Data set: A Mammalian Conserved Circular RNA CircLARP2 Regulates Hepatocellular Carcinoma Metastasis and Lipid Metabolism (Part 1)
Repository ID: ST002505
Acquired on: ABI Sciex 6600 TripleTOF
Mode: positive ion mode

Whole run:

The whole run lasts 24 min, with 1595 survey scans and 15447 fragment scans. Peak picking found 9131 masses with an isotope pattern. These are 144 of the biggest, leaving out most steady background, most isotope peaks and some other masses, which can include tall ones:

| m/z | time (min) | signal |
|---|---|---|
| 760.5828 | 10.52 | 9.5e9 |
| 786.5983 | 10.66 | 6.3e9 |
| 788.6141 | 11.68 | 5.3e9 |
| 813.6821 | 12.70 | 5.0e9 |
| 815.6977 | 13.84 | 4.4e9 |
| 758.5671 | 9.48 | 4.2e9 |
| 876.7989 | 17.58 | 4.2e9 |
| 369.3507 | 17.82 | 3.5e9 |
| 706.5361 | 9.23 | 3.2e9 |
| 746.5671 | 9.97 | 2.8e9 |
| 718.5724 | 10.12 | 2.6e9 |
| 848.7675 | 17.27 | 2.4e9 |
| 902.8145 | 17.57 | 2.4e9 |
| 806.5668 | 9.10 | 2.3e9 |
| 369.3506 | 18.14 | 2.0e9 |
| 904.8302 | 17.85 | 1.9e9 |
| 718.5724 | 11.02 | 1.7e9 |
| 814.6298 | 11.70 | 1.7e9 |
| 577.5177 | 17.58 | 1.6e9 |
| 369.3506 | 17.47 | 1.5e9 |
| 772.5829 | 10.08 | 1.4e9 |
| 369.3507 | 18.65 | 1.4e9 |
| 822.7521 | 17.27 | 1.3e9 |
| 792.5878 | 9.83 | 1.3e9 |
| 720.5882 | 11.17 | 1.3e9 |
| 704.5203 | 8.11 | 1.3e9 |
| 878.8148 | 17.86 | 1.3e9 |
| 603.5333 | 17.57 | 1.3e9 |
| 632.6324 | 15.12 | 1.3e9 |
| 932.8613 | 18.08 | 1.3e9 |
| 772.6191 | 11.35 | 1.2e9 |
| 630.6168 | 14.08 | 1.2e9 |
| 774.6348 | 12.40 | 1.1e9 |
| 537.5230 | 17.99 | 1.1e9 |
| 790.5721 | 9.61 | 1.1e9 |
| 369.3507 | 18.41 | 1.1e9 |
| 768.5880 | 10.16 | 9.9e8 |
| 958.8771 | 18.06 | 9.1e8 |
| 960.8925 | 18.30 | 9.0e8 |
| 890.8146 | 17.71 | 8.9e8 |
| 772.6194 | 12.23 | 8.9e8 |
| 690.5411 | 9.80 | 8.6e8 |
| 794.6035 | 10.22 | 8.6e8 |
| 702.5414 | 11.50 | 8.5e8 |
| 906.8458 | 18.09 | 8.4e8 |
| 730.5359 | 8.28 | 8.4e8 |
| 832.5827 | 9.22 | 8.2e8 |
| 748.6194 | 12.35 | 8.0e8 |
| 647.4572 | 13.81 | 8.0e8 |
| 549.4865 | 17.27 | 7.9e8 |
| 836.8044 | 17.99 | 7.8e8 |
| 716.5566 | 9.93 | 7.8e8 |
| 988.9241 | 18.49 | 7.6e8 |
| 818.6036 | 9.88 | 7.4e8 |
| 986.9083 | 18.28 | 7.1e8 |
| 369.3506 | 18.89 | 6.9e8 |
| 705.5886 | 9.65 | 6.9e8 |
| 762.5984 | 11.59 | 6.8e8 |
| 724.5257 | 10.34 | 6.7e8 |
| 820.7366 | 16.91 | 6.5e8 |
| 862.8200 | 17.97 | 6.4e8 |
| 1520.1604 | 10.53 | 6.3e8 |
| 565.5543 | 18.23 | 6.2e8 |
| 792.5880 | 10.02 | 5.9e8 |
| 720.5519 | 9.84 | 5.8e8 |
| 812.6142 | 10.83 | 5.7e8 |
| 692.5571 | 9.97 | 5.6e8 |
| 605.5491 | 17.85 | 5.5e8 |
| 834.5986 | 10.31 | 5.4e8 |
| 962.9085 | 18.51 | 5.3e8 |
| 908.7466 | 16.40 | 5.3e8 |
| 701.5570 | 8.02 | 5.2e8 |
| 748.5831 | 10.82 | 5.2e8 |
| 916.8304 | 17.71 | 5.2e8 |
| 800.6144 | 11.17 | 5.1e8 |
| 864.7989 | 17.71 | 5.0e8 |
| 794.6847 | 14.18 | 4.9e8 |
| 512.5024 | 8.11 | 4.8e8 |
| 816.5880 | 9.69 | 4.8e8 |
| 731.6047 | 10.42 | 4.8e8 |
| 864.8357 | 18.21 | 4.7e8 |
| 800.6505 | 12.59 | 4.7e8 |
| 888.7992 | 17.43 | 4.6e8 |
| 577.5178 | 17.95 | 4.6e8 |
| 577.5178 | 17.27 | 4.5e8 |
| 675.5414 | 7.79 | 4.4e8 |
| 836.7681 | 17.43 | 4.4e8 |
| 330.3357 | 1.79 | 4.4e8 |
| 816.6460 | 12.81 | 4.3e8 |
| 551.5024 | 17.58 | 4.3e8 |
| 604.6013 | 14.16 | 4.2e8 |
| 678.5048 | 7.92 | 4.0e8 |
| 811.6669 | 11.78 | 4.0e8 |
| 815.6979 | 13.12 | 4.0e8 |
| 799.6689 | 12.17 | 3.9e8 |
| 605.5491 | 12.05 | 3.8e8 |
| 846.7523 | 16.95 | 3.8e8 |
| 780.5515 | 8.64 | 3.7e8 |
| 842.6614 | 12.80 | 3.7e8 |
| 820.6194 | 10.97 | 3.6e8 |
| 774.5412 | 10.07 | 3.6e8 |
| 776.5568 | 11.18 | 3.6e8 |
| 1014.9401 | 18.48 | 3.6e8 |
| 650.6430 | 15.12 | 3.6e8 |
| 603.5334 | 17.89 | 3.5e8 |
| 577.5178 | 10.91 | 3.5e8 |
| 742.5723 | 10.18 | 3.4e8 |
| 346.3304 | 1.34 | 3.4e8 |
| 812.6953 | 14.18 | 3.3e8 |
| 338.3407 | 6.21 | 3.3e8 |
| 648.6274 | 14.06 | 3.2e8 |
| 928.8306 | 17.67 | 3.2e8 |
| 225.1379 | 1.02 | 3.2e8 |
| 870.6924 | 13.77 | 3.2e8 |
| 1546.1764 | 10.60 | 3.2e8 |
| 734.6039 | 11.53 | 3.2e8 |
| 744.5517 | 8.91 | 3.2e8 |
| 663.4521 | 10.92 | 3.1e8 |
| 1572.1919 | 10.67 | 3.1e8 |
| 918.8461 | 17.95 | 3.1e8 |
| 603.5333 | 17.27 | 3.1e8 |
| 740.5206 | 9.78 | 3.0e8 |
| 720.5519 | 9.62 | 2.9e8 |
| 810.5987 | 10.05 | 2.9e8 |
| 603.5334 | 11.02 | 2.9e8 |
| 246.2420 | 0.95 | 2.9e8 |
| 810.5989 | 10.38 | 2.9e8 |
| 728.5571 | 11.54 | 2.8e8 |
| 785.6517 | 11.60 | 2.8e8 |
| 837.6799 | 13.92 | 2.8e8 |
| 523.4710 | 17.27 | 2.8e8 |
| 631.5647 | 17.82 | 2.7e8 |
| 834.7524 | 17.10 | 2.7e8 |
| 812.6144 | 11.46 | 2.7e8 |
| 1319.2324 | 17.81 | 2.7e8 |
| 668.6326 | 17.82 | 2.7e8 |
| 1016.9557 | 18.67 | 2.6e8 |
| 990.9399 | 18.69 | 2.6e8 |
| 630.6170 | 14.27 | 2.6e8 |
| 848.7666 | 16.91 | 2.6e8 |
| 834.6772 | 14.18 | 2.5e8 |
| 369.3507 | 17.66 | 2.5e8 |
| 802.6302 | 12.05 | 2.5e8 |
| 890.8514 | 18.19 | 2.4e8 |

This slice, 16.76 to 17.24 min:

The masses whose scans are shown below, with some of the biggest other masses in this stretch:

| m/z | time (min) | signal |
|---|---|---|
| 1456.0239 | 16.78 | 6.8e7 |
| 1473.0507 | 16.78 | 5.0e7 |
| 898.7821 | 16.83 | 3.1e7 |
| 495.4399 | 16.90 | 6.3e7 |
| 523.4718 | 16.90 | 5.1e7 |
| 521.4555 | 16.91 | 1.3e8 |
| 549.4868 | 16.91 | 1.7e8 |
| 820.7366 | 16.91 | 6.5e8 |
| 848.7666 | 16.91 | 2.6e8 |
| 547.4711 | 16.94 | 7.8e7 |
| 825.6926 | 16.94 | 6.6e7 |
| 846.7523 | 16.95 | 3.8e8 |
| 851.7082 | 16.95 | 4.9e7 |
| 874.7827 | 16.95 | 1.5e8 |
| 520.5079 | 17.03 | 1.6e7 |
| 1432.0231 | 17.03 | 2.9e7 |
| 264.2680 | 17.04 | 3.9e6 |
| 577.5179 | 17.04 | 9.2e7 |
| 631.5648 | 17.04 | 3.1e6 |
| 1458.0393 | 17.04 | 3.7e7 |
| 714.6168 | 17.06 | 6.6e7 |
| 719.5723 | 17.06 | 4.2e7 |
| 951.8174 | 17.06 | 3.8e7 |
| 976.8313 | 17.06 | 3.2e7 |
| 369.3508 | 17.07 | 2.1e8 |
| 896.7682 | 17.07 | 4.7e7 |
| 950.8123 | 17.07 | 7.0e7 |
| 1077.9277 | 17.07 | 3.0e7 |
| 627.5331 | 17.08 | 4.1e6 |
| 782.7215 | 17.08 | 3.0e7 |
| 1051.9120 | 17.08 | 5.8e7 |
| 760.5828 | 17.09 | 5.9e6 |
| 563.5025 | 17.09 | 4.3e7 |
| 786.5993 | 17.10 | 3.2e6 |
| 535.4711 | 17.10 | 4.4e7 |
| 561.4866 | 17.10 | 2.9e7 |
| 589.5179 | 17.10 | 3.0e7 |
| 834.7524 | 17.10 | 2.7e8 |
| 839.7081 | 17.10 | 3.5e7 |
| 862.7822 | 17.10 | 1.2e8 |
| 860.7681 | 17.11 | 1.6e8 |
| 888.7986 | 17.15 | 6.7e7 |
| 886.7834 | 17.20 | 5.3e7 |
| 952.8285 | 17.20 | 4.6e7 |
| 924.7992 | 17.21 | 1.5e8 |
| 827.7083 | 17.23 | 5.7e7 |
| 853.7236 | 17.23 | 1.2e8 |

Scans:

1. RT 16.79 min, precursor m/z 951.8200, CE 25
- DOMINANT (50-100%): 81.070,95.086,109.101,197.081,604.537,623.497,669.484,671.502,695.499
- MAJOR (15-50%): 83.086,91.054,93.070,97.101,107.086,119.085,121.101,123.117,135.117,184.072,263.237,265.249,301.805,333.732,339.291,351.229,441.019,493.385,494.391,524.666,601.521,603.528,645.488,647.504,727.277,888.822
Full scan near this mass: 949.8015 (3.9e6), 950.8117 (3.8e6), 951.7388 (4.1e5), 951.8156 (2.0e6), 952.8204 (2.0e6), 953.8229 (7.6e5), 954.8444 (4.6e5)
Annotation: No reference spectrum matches. No confident formula. Small ions: 135.117 C10H15+, 123.117 C9H15+, 121.101 C9H13+, 119.085 C9H11+, 109.101 C8H13+, 107.086 C8H11+, 97.101 C7H13+, 95.086 C7H11+, 93.070 C7H9+, 91.054 C7H7+, 83.086 C6H11+, 81.070 C6H9+.

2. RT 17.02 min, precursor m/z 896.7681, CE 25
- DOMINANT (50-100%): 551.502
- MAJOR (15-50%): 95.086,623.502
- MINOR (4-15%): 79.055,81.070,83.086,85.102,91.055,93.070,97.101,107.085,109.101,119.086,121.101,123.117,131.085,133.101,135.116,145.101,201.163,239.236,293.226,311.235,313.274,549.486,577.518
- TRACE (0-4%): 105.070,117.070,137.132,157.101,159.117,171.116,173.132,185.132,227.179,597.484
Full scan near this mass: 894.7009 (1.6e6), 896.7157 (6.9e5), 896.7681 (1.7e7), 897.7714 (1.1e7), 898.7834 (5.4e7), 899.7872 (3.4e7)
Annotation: Likely formula C57H98O6 ([M+NH4]+, ion C57H102NO6+). Confidence 0.99.
Fragment ions: 79.055: C6H7+; 81.070: C6H9+; 83.086: C6H11+; 85.102: C6H13+; 91.055: C7H7+; 93.070: C7H9+; 95.086: C7H11+; 97.101: C7H13+; 107.085: C8H11+; 109.101: C8H13+; 119.086: C9H11+; 121.101: C9H13+; 123.117: C9H15+; 131.085: C10H11+; 133.101: C10H13+; 135.116: C10H15+; 145.101: C11H13+; 201.163: C15H21+; 239.236: C16H31O+; 293.226: C22H29+; 313.274: C19H37O3+; 551.502: C35H67O4+; 577.518: C37H69O4+; 623.502: C41H67O4+

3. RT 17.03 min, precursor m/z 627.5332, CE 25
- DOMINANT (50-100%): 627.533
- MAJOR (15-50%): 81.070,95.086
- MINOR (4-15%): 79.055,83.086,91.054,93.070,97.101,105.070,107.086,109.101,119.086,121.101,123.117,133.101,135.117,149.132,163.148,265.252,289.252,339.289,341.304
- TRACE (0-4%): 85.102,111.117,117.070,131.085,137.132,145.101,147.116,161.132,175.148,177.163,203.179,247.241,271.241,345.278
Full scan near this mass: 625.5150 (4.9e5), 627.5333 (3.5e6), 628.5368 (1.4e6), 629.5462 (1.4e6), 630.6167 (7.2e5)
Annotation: The ion is C41H71O4+. Confidence 0.99.
Fragment ions: 79.055: C6H7+; 81.070: C6H9+; 83.086: C6H11+; 85.102: C6H13+; 91.054: C7H7+; 93.070: C7H9+; 95.086: C7H11+; 97.101: C7H13+; 105.070: C8H9+; 107.086: C8H11+; 109.101: C8H13+; 111.117: C8H15+; 117.070: C9H9+; 119.086: C9H11+; 121.101: C9H13+; 123.117: C9H15+; 131.085: C10H11+; 133.101: C10H13+; 135.117: C10H15+; 137.132: C10H17+; 145.101: C11H13+; 147.116: C11H15+; 149.132: C11H17+; 161.132: C12H17+; 163.148: C12H19+; 175.148: C13H19+; 177.163: C13H21+; 203.179: C15H23+; 247.241: C18H31+; 271.241: C20H31+; 289.252: C20H33O+; 339.289: C21H39O3+; 341.304: C21H41O3+; 345.278: C23H37O2+; 627.533: C41H71O4+ (precursor)

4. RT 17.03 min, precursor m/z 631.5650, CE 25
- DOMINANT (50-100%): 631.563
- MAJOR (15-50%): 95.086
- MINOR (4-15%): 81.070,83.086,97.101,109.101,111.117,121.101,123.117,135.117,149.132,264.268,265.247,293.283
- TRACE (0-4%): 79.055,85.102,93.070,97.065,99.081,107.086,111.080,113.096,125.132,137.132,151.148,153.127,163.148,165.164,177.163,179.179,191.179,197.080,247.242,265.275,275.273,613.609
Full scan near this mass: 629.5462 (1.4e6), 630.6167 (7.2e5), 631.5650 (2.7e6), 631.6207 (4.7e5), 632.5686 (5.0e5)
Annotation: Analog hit: DG 34:1 | [M+H-H2O]+ | delta +54.0470 | +C4H6. That gives C41H75O4+. The scaffold is a hypothesis.
Fragment ions: 79.055: C6H7+; 81.070: C6H9+; 83.086: C6H11+; 85.102: C6H13+; 93.070: C7H9+; 95.086: C7H11+; 97.101: C7H13+; 99.081: C6H11O+; 107.086: C8H11+; 109.101: C8H13+; 111.080: C7H11O+; 111.117: C8H15+; 121.101: C9H13+; 123.117: C9H15+; 125.132: C9H17+; 135.117: C10H15+; 137.132: C10H17+; 149.132: C11H17+; 151.148: C11H19+; 153.127: C10H17O+; 163.148: C12H19+; 165.164: C12H21+; 177.163: C13H21+; 179.179: C13H23+; 191.179: C14H23+; 247.242: C18H31+; 631.563: C41H75O4+ (precursor)

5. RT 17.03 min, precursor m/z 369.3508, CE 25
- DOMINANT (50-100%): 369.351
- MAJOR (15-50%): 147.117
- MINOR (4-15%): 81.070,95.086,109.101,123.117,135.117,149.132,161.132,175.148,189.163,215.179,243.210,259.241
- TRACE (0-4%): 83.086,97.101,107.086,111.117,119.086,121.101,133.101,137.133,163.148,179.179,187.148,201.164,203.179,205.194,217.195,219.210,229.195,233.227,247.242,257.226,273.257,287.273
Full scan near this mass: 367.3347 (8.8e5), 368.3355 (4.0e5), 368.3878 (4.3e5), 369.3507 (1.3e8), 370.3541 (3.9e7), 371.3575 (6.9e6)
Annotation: The ion is C27H45+. Confidence 1.00.
Fragment ions: 81.070: C6H9+; 83.086: C6H11+; 95.086: C7H11+; 97.101: C7H13+; 107.086: C8H11+; 109.101: C8H13+; 111.117: C8H15+; 119.086: C9H11+; 121.101: C9H13+; 123.117: C9H15+; 133.101: C10H13+; 135.117: C10H15+; 137.133: C10H17+; 147.117: C11H15+; 149.132: C11H17+; 161.132: C12H17+; 163.148: C12H19+; 175.148: C13H19+; 179.179: C13H23+; 187.148: C14H19+; 189.163: C14H21+; 201.164: C15H21+; 203.179: C15H23+; 205.194: C15H25+; 215.179: C16H23+; 217.195: C16H25+; 219.210: C16H27+; 229.195: C17H25+; 233.227: C17H29+; 243.210: C18H27+; 247.242: C18H31+; 257.226: C19H29+; 259.241: C19H31+; 273.257: C20H33+ loss of C7H12; 287.273: C21H35+ loss of C6H10; 369.351: C27H45+ (precursor)

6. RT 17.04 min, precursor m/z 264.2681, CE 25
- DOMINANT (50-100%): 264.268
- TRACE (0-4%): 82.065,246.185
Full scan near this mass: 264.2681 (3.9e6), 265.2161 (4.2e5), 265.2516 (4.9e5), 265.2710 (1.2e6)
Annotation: The ion is C18H34N+. Confidence 0.98.
Fragment ions: 82.065: C5H8N+; 264.268: C18H34N+ (precursor)

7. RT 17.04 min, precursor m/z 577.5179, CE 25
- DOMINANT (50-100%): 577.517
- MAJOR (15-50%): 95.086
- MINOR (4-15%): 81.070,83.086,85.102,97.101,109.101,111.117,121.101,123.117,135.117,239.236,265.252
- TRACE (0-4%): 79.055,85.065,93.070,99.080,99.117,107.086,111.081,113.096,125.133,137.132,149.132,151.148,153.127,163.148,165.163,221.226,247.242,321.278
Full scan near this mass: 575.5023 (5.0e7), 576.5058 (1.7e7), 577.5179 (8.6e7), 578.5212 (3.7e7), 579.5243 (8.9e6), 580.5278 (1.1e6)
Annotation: The ion is C37H69O4+. Confidence 1.00. Class: Glycerolipids.
Fragment ions: 79.055: C6H7+; 81.070: C6H9+; 83.086: C6H11+; 85.065: C5H9O+; 85.102: C6H13+; 93.070: C7H9+; 95.086: C7H11+; 97.101: C7H13+; 99.080: C6H11O+; 99.117: C7H15+; 107.086: C8H11+; 109.101: C8H13+; 111.117: C8H15+; 113.096: C7H13O+; 121.101: C9H13+; 123.117: C9H15+; 125.133: C9H17+; 135.117: C10H15+; 137.132: C10H17+; 149.132: C11H17+; 151.148: C11H19+; 163.148: C12H19+; 165.163: C12H21+; 221.226: C16H29+; 239.236: C16H31O+; 247.242: C18H31+; 265.252: C18H33O+; 577.517: C37H69O4+ (precursor)

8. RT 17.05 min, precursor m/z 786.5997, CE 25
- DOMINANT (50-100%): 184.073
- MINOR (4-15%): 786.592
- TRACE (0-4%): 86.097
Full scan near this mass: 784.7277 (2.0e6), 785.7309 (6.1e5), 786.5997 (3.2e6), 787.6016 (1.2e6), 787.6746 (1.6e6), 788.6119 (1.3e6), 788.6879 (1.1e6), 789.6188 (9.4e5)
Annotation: The ion is C44H85NO8P+. Confidence 1.00.
Fragment ions: 184.073: C5H15NO4P+

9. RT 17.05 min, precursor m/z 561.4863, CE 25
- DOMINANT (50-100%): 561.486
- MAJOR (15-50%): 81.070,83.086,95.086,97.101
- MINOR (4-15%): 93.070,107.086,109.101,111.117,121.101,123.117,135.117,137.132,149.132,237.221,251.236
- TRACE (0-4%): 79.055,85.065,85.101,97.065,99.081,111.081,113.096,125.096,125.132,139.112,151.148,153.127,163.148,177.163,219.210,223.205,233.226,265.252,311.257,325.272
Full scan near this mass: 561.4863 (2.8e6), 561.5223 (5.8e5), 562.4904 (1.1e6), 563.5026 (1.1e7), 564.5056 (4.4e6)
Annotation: The ion is C36H65O4+. Confidence 1.00.
Fragment ions: 79.055: C6H7+; 81.070: C6H9+; 83.086: C6H11+; 85.065: C5H9O+; 85.101: C6H13+; 93.070: C7H9+; 95.086: C7H11+; 97.065: C6H9O+; 97.101: C7H13+; 99.081: C6H11O+; 107.086: C8H11+; 109.101: C8H13+; 111.081: C7H11O+; 111.117: C8H15+; 113.096: C7H13O+; 121.101: C9H13+; 123.117: C9H15+; 125.096: C8H13O+; 125.132: C9H17+; 135.117: C10H15+; 137.132: C10H17+; 139.112: C9H15O+; 149.132: C11H17+; 151.148: C11H19+; 153.127: C10H17O+; 163.148: C12H19+; 177.163: C13H21+; 219.210: C16H27+; 233.226: C17H29+; 237.221: C16H29O+; 251.236: C17H31O+; 265.252: C18H33O+; 561.486: C36H65O4+ (precursor)

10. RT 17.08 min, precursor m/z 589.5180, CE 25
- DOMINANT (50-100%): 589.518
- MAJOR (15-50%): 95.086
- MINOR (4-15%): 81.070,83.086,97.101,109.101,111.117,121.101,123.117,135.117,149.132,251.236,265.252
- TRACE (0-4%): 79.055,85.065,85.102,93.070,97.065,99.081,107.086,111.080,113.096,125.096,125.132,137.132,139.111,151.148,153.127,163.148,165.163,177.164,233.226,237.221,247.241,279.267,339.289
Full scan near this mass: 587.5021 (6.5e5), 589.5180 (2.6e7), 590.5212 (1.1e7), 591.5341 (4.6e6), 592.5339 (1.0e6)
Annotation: The ion is C38H69O4+. Confidence 0.99.
Fragment ions: 79.055: C6H7+; 81.070: C6H9+; 83.086: C6H11+; 85.065: C5H9O+; 85.102: C6H13+; 93.070: C7H9+; 95.086: C7H11+; 97.065: C6H9O+; 97.101: C7H13+; 99.081: C6H11O+; 107.086: C8H11+; 109.101: C8H13+; 111.080: C7H11O+; 111.117: C8H15+; 113.096: C7H13O+; 121.101: C9H13+; 123.117: C9H15+; 125.096: C8H13O+; 125.132: C9H17+; 135.117: C10H15+; 137.132: C10H17+; 139.111: C9H15O+; 149.132: C11H17+; 151.148: C11H19+; 153.127: C10H17O+; 163.148: C12H19+; 165.163: C12H21+; 177.164: C13H21+; 233.226: C17H29+; 247.241: C18H31+; 251.236: C17H31O+; 265.252: C18H33O+; 339.289: C21H39O3+; 589.518: C38H69O4+ (precursor)

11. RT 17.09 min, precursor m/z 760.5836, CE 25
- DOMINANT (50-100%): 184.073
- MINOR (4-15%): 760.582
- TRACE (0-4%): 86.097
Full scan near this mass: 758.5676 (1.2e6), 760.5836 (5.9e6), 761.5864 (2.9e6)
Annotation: Likely formula C42H82NO8P ([M+H]+, ion C42H83NO8P+). Confidence 0.94. Class: Glycerophospholipids.
Fragment ions: 184.073: C5H15NO4P+; 760.582: C42H83NO8P+ (precursor)

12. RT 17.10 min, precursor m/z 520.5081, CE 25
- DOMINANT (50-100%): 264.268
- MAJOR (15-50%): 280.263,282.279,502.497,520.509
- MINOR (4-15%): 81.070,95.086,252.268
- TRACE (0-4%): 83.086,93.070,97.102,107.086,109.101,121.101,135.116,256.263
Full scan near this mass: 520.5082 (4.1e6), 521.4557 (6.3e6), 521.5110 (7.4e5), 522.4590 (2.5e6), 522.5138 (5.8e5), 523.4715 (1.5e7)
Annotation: ceramide; Cer 18:1;O2/16:0; C34H67NO3; [M+H-H2O]+.
Fragment ions: 81.070: C6H9+; 95.086: C7H11+; 252.268: C17H34N+; 264.268: C18H34N+; 280.263: C18H34NO+; 282.279: C18H36NO+; 502.497: C34H64NO+ loss of H2O; 520.509: C34H66NO2+ (precursor)

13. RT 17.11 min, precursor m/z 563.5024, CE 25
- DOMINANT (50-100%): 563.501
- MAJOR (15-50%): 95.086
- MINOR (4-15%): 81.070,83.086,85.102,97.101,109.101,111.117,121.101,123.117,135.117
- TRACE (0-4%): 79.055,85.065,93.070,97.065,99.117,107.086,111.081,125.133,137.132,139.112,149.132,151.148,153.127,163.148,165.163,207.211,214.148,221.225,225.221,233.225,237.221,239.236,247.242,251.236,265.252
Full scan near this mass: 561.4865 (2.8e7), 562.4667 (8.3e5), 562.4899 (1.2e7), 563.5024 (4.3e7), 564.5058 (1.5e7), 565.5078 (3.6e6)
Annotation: The ion is C36H67O4+. Confidence 0.99. Class: Glycerolipids.
Fragment ions: 79.055: C6H7+; 81.070: C6H9+; 83.086: C6H11+; 85.065: C5H9O+; 85.102: C6H13+; 93.070: C7H9+; 95.086: C7H11+; 97.101: C7H13+; 99.117: C7H15+; 107.086: C8H11+; 109.101: C8H13+; 111.117: C8H15+; 121.101: C9H13+; 123.117: C9H15+; 125.133: C9H17+; 135.117: C10H15+; 137.132: C10H17+; 149.132: C11H17+; 151.148: C11H19+; 153.127: C10H17O+; 163.148: C12H19+; 165.163: C12H21+; 225.221: C15H29O+; 239.236: C16H31O+; 247.242: C18H31+; 251.236: C17H31O+; 265.252: C18H33O+; 563.501: C36H67O4+ (precursor)

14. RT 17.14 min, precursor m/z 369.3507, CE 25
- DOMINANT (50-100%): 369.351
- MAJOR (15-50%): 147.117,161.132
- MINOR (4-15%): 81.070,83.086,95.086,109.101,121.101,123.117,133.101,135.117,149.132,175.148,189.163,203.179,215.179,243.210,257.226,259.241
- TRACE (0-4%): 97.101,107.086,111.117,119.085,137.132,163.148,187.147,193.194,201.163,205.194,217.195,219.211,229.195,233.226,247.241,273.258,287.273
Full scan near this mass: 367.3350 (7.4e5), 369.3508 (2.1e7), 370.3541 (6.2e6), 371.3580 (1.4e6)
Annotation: The ion is C27H45+. Confidence 1.00. Class: Steroids and steroid derivatives.
Fragment ions: 81.070: C6H9+; 83.086: C6H11+; 95.086: C7H11+; 97.101: C7H13+; 107.086: C8H11+; 109.101: C8H13+; 111.117: C8H15+; 119.085: C9H11+; 121.101: C9H13+; 123.117: C9H15+; 133.101: C10H13+; 135.117: C10H15+; 137.132: C10H17+; 147.117: C11H15+; 149.132: C11H17+; 161.132: C12H17+; 163.148: C12H19+; 175.148: C13H19+; 187.147: C14H19+; 189.163: C14H21+; 203.179: C15H23+; 205.194: C15H25+; 215.179: C16H23+; 217.195: C16H25+; 219.211: C16H27+; 229.195: C17H25+; 233.226: C17H29+; 243.210: C18H27+; 257.226: C19H29+; 273.258: C20H33+ loss of C7H12; 287.273: C21H35+ loss of C6H10; 369.351: C27H45+ (precursor)

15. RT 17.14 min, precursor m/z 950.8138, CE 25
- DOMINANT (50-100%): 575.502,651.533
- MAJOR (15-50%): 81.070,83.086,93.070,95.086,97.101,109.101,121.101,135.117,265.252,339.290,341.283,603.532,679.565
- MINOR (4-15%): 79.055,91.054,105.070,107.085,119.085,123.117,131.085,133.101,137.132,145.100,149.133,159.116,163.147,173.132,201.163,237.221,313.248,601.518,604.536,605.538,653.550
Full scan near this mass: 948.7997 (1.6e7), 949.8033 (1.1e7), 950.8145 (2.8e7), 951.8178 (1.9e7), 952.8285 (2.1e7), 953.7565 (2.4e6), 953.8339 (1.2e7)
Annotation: [M+NH4]+ of TG 58:7, C61H104O6 (rule-based lipid annotation). Only the total of carbons and double bonds is known.
Fragment ions: 79.055: C6H7+; 81.070: C6H9+; 83.086: C6H11+; 91.054: C7H7+; 93.070: C7H9+; 95.086: C7H11+; 97.101: C7H13+; 105.070: C8H9+; 107.085: C8H11+; 109.101: C8H13+; 119.085: C9H11+; 121.101: C9H13+; 123.117: C9H15+; 131.085: C10H11+; 133.101: C10H13+; 135.117: C10H15+; 137.132: C10H17+; 145.100: C11H13+; 149.133: C11H17+; 159.116: C12H15+; 163.147: C12H19+; 173.132: C13H17+; 237.221: C16H29O+; 265.252: C18H33O+; 339.290: C21H39O3+; 575.502: C37H67O4+; 601.518: C39H69O4+; 605.538: C38H71NO4+•; 653.550: C43H73O4+; 679.565: C45H75O4+

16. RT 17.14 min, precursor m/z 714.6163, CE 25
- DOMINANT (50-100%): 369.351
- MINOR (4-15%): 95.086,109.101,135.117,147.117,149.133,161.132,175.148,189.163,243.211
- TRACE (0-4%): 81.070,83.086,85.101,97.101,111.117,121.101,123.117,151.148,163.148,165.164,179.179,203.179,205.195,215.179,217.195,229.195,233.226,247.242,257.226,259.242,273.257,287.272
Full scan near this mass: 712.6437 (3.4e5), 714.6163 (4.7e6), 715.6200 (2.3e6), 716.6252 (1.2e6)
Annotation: Lipid: CE 22:6 (C49H76O2, [M+NH4]+).
Fragment ions: 95.086: C7H11+; 109.101: C8H13+; 135.117: C10H15+; 147.117: C11H15+; 149.133: C11H17+; 161.132: C12H17+; 175.148: C13H19+; 189.163: C14H21+; 243.211: C18H27+; 369.351: C27H45+

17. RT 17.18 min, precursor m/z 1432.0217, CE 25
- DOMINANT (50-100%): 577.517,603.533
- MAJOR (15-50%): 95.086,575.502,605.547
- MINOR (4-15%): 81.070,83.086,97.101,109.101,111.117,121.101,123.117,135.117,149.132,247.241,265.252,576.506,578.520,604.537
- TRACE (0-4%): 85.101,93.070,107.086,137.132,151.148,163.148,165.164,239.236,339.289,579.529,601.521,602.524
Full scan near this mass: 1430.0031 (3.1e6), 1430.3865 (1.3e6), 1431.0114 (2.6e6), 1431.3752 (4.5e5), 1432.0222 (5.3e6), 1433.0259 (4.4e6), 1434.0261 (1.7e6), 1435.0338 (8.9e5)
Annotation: The ion is C79H149O17P2+. Much of the strong signal is not assigned to this ion.

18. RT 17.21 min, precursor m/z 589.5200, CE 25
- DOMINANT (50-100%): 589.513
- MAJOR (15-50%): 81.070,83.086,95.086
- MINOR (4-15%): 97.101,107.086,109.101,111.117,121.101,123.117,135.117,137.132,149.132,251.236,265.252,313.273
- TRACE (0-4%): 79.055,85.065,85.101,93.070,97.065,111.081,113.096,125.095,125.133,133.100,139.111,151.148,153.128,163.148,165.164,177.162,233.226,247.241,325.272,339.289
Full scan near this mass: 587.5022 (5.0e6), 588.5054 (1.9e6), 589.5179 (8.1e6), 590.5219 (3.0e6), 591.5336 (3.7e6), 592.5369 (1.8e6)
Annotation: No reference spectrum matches. No confident formula. Small ions: 165.164 C12H21+, 153.128 C10H17O+, 151.148 C11H19+, 149.132 C11H17+, 137.132 C10H17+, 135.117 C10H15+, 125.133 C9H17+, 123.117 C9H15+, 121.101 C9H13+, 111.117 C8H15+, 111.081 C7H11O+, 109.101 C8H13+, 107.086 C8H11+, 97.101 C7H13+, 97.065 C6H9O+, 95.086 C7H11+, 93.070 C7H9+, 85.101 C6H13+, 85.065 C5H9O+, 83.086 C6H11+, 81.070 C6H9+, 79.055 C6H7+.

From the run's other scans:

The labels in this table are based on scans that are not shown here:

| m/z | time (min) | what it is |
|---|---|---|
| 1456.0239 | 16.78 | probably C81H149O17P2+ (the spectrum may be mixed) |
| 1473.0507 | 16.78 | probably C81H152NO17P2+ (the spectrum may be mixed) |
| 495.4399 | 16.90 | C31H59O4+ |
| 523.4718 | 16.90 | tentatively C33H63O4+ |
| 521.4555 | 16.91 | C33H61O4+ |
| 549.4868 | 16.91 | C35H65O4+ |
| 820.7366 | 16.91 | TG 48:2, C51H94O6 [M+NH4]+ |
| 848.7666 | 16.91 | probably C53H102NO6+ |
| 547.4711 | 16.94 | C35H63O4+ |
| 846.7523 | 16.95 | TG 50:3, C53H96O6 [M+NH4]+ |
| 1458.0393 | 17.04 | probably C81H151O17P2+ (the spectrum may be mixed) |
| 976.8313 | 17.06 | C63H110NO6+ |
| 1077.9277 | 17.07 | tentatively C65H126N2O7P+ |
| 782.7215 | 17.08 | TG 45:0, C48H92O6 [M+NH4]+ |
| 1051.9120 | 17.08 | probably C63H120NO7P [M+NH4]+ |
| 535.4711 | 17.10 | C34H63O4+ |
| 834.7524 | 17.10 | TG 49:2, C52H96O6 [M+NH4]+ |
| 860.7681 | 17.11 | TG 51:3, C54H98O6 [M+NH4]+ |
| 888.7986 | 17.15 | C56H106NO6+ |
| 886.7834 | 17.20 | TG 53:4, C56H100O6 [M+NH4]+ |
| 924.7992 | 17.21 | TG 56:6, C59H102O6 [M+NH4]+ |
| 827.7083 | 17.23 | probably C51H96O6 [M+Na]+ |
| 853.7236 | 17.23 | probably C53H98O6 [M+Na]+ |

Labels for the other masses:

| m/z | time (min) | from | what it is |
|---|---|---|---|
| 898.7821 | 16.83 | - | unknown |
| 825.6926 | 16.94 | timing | probably [M+Na]+ of the molecule that gives 820.7366 (TG 48:2) |
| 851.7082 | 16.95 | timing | probably [M+Na]+ of the molecule that gives 846.7523 (TG 50:3) |
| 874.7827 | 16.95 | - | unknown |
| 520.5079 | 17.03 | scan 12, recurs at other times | Cer 18:1;O2/16:0, C34H67NO3 [M+H-H2O]+ (perhaps background, or a peak's tail) |
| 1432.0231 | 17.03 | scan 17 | probably C79H149O17P2+ (the spectrum may be mixed) |
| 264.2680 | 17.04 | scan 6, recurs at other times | C18H34N+ (perhaps background, or a peak's tail) |
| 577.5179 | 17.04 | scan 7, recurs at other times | C37H69O4+ (perhaps background, or a peak's tail) |
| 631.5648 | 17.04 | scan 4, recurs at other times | C41H75O4+ (perhaps background, or a peak's tail) |
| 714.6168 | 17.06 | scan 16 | CE 22:6, C49H76O2 [M+NH4]+ |
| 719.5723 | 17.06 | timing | probably [M+Na]+ of the molecule that gives 714.6168 (CE 22:6) |
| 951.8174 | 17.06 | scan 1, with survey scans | probably an isotope peak of 950.8123 |
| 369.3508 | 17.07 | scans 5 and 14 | C27H45+ |
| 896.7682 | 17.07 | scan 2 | probably C57H98O6 [M+NH4]+ |
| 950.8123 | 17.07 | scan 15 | TG 58:7, C61H104O6 [M+NH4]+ |
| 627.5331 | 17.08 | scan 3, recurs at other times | C41H71O4+ (perhaps background, or a peak's tail) |
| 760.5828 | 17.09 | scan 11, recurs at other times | probably C42H82NO8P [M+H]+ (perhaps background, or a peak's tail) |
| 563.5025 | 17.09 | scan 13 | C36H67O4+ |
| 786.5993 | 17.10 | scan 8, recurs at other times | C44H85NO8P+ (perhaps background, or a peak's tail) |
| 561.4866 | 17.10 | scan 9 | C36H65O4+ |
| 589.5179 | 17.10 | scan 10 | C38H69O4+ |
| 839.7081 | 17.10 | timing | probably [M+Na]+ of the molecule that gives 834.7524 (TG 49:2) |
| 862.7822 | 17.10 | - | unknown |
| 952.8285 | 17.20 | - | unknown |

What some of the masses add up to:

- At 16.91 min, 2 masses probably come from one molecule, TG 48:2 (C51H94O6): 820.7366 [M+NH4]+ and 825.6926 [M+Na]+.
- At 16.95 min, 2 masses probably come from one molecule, TG 50:3 (C53H96O6): 846.7523 [M+NH4]+ and 851.7082 [M+Na]+.
- At 17.06 min, 2 masses probably come from one molecule, CE 22:6 (C49H76O2): 714.6168 [M+NH4]+ and 719.5723 [M+Na]+.
- At 17.10 min, 2 masses probably come from one molecule, TG 49:2 (C52H96O6): 834.7524 [M+NH4]+ and 839.7081 [M+Na]+.